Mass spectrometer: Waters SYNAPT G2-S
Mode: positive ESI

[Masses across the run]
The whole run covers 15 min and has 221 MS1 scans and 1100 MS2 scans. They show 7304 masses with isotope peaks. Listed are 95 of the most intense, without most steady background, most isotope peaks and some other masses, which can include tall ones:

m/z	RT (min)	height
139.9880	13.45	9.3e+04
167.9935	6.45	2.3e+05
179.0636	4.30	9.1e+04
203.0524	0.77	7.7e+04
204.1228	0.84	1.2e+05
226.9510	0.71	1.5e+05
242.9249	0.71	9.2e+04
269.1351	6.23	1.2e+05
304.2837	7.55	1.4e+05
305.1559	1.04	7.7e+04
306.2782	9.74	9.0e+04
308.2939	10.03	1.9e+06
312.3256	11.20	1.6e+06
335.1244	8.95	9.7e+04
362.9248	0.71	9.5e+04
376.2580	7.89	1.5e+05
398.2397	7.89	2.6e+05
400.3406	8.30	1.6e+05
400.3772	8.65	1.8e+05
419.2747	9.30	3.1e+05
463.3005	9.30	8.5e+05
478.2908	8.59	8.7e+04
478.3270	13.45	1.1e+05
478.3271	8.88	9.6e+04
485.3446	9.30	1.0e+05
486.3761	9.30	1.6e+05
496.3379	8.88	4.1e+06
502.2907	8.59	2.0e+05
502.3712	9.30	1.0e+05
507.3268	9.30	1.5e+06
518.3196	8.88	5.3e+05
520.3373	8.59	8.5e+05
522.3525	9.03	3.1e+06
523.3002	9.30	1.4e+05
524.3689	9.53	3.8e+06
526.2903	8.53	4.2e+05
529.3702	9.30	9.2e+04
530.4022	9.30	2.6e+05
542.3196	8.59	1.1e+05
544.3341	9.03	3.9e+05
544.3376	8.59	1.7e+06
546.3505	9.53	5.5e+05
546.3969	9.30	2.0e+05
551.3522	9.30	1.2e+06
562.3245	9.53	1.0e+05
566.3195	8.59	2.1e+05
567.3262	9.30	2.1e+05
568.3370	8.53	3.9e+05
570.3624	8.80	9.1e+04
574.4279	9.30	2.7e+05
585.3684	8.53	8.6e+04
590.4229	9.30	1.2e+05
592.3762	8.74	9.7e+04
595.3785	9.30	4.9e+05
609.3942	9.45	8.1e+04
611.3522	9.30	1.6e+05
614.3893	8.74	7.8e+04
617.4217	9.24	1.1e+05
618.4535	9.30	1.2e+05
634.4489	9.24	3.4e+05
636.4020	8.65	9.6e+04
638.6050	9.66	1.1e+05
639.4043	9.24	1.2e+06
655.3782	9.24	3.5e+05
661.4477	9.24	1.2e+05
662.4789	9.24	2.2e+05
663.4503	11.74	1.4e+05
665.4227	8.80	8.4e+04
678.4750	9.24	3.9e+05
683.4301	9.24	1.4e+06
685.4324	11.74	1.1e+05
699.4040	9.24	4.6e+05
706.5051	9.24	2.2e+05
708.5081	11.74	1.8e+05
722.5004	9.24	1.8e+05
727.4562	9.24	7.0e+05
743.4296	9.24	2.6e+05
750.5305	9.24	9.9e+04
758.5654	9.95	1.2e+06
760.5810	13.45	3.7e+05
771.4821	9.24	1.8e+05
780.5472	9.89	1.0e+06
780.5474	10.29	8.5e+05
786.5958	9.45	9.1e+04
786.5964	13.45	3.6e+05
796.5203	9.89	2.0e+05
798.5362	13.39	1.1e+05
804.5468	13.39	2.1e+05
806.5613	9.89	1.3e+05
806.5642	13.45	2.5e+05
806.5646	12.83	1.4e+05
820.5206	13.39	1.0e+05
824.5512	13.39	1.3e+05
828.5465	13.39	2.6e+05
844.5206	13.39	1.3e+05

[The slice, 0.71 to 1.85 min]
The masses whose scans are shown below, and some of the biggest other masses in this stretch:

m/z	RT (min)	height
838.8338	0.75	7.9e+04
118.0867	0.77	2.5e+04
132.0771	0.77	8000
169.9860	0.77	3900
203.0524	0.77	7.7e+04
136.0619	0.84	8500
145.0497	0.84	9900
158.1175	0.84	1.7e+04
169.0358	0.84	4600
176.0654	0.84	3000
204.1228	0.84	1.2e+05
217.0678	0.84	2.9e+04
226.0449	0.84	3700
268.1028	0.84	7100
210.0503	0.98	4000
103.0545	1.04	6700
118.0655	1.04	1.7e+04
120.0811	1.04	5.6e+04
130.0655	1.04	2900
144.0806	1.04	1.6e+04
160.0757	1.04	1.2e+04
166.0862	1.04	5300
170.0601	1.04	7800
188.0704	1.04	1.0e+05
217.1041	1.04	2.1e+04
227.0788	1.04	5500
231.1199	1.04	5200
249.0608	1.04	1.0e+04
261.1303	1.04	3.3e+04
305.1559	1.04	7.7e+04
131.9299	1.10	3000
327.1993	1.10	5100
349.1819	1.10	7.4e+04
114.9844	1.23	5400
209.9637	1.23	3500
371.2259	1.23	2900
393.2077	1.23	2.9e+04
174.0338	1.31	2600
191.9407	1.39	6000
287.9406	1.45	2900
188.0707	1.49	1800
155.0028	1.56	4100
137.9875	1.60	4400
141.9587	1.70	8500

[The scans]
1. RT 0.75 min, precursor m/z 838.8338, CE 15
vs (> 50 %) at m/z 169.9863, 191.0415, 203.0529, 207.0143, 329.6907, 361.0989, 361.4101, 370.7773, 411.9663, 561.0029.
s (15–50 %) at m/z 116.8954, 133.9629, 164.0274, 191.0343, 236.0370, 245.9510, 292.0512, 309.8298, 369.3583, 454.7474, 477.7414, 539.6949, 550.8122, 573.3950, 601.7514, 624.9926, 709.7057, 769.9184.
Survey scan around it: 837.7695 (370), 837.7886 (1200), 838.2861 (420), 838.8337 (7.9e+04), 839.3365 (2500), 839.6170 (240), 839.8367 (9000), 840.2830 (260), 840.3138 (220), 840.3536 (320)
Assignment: Ion formula probably C57H108NO2+. Some main peaks are unassigned, so the spectrum may be mixed.

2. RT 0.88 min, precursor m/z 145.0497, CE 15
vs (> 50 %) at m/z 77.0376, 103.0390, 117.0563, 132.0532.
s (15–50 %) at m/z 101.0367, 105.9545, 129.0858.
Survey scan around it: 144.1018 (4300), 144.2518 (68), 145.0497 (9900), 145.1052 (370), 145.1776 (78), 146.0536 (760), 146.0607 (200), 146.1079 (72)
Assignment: Ion formula probably C6H9O4+. Possibly formed in the source.

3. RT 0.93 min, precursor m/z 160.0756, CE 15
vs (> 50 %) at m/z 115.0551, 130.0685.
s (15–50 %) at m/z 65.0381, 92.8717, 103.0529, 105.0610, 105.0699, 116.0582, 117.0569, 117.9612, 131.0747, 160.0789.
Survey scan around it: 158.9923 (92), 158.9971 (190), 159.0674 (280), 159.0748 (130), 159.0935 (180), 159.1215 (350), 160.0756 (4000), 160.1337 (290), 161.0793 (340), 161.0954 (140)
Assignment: C10H10NO+; most likely C10H9NO as [M+H]+. No structure assigned.
Peaks:
- 65.0381 = C5H5+ loss of C5H5NO
- 105.0699 = C8H9+ loss of C2HNO
- 115.0551 = C9H7+ loss of CH3NO
- 117.0569 = C8H7N+•
Structure candidates for C10H9NO [M+H]+, most likely first:
- 4-aminonaphthalen-1-ol, Nc1ccc(O)c2ccccc12: 0.13
- 3-methyl-1H-cyclohepta[b]pyrrol-2-one, Cc1c2cccccc-2[nH]c1=O: 0.04
- not listed: 0.83

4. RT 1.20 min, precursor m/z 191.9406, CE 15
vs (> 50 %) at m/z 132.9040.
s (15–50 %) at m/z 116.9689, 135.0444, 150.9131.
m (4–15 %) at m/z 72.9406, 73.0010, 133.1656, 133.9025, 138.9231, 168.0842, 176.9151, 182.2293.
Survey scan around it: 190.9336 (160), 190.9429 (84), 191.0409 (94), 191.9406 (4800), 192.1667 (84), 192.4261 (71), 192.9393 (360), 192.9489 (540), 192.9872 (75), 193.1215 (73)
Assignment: Reads as inorganic or metal-containing ion. A better scan would help confirm this.

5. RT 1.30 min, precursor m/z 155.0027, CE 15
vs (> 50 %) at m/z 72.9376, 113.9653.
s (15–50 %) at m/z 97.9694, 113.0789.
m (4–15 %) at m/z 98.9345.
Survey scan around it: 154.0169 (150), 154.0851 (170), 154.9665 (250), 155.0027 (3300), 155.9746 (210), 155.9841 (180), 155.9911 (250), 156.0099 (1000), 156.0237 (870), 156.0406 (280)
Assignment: Reads as inorganic or metal-containing ion. A better scan would help confirm this.

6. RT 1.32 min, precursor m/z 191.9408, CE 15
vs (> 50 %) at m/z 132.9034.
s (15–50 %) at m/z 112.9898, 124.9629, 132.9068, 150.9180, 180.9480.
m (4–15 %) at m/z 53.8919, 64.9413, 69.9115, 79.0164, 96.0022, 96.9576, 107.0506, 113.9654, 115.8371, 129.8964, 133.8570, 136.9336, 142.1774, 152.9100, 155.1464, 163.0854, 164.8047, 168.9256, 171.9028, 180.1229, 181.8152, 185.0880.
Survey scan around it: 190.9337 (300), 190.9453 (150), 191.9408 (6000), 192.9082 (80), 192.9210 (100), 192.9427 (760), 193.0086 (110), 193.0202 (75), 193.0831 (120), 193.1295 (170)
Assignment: Reads as inorganic or metal-containing ion. A better scan would help confirm this.

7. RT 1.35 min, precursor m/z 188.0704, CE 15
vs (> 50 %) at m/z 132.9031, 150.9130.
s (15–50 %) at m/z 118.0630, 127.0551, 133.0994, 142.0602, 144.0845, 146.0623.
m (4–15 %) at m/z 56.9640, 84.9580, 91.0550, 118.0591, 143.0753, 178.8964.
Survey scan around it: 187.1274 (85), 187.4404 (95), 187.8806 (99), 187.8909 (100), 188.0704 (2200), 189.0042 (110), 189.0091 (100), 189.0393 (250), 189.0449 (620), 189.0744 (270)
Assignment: The ion is C11H10NO2+. A better scan would help confirm this. Some main peaks are unassigned, so the spectrum may be mixed.

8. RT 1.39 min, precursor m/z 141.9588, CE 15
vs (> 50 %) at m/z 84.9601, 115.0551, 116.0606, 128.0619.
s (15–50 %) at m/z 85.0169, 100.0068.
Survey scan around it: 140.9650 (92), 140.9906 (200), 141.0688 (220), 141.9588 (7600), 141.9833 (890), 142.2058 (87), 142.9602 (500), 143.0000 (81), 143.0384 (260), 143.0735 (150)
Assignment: Reads as inorganic or metal-containing ion. A better scan would help confirm this.

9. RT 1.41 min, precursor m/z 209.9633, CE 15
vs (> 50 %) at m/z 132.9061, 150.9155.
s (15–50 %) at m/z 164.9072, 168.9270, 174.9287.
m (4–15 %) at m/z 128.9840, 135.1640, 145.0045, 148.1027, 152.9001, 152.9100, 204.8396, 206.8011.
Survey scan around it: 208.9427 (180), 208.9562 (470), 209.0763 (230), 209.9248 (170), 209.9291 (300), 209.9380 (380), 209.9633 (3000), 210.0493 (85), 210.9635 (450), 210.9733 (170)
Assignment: Reads as inorganic or metal-containing ion. A better scan would help confirm this.

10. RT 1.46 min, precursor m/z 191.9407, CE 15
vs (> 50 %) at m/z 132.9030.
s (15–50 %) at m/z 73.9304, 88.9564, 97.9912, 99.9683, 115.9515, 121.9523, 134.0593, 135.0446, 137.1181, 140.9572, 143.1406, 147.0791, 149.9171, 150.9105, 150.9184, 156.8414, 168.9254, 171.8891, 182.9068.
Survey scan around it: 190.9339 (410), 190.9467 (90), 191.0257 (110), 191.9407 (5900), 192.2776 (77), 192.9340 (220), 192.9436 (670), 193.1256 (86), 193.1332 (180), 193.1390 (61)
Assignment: Reads as inorganic or metal-containing ion. A better scan would help confirm this.

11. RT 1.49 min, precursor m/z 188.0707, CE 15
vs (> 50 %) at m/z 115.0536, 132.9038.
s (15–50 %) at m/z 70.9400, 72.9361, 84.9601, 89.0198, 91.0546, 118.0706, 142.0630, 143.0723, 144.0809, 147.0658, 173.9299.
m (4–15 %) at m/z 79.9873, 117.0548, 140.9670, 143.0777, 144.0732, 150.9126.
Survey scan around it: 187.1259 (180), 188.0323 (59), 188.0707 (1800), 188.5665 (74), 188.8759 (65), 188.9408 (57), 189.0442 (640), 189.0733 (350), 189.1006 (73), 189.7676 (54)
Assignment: The ion is C11H10NO2+. A better scan would help confirm this. Some main peaks are unassigned, so the spectrum may be mixed.

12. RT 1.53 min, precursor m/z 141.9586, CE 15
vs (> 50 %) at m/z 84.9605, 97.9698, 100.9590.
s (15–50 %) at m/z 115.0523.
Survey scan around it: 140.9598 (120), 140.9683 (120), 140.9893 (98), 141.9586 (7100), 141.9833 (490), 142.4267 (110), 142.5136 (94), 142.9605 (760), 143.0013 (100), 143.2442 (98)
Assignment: Reads as inorganic or metal-containing ion.

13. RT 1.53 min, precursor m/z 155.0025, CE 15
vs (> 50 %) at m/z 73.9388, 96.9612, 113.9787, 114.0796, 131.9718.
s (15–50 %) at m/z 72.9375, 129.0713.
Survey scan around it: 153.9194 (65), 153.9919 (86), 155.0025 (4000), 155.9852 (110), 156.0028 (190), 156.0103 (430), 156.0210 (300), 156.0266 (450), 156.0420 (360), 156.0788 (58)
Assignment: Reads as inorganic or metal-containing ion. A better scan would help confirm this.

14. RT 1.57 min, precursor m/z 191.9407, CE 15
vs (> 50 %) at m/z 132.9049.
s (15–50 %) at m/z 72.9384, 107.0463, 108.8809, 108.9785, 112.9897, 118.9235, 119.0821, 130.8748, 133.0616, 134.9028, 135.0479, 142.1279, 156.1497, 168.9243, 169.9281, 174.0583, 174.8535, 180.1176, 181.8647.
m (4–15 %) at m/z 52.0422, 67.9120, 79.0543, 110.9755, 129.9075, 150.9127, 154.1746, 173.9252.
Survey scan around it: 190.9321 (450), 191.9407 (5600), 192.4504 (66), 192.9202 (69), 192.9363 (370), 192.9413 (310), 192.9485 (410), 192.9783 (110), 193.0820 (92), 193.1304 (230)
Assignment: Reads as inorganic or metal-containing ion. A better scan would help confirm this.

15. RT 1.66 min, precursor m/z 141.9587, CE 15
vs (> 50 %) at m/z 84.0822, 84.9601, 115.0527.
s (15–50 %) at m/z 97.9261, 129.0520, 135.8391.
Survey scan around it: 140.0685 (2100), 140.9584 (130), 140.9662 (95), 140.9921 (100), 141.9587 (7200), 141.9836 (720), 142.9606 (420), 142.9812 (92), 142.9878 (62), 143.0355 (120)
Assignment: Reads as inorganic or metal-containing ion. A better scan would help confirm this.

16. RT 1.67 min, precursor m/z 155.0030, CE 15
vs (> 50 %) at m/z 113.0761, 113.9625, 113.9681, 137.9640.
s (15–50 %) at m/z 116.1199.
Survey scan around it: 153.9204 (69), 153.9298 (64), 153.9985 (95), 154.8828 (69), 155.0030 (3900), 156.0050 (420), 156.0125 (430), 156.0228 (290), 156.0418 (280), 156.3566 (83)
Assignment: Reads as inorganic or metal-containing ion. A better scan would help confirm this.

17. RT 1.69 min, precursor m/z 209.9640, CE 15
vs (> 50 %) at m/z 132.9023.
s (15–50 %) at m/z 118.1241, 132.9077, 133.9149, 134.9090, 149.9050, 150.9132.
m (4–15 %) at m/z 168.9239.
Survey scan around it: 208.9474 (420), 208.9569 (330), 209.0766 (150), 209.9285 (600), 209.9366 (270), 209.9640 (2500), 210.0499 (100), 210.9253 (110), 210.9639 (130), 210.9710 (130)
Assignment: Reads as inorganic or metal-containing ion.

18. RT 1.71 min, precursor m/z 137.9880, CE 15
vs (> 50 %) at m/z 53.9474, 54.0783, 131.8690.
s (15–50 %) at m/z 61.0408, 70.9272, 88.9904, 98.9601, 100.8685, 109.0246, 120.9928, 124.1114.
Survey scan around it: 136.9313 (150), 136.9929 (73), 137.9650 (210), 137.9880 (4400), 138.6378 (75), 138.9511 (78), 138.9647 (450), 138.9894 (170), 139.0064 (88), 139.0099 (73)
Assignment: Reads as inorganic or metal-containing ion. A better scan would help confirm this.

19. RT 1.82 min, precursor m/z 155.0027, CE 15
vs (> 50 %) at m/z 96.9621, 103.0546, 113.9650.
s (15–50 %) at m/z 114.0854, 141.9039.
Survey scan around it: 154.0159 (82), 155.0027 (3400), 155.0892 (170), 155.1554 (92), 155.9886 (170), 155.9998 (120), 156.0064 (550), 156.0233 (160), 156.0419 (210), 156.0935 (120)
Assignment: Reads as inorganic or metal-containing ion. A better scan would help confirm this.

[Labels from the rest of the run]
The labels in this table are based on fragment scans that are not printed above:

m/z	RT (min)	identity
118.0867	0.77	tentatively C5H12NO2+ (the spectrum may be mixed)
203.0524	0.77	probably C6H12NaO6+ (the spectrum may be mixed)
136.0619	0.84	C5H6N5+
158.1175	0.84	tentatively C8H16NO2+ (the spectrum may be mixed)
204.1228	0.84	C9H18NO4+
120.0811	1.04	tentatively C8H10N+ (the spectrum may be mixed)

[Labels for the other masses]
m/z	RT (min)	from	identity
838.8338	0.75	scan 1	tentatively C57H108NO2+ (the spectrum may be mixed)
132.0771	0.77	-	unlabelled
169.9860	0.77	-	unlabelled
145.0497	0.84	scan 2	tentatively C6H9O4+
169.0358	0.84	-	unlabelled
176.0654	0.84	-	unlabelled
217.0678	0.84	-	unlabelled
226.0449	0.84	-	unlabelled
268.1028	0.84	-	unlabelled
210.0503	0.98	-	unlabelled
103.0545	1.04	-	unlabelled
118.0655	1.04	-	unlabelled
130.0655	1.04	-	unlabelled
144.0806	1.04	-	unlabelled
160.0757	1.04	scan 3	probably C10H9NO [M+H]+
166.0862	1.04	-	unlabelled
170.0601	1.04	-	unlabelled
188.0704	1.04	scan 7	probably C11H10NO2+ (the spectrum may be mixed)
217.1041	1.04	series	likely a PEG-type polymer or detergent, one of a series with steps of C2H4O
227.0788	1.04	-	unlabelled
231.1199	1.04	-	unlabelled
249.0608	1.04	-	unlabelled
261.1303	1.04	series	likely a PEG-type polymer or detergent, one of a series with steps of C2H4O
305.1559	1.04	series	likely a PEG-type polymer or detergent, one of a series with steps of C2H4O
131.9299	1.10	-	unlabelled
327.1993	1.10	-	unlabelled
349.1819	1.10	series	likely a PEG-type polymer or detergent, one of a series with steps of C2H4O
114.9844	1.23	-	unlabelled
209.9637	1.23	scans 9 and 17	probably an inorganic or metal-containing ion
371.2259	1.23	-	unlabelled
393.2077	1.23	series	likely a PEG-type polymer or detergent, one of a series with steps of C2H4O
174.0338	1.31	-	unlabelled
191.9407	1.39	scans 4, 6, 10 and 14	probably an inorganic or metal-containing ion
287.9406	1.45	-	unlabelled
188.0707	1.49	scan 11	probably C11H10NO2+ (the spectrum may be mixed)
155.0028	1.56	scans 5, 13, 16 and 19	probably an inorganic or metal-containing ion
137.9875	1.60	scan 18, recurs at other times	probably an inorganic or metal-containing ion (perhaps background, or a peak's tail)
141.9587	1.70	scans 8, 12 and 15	probably an inorganic or metal-containing ion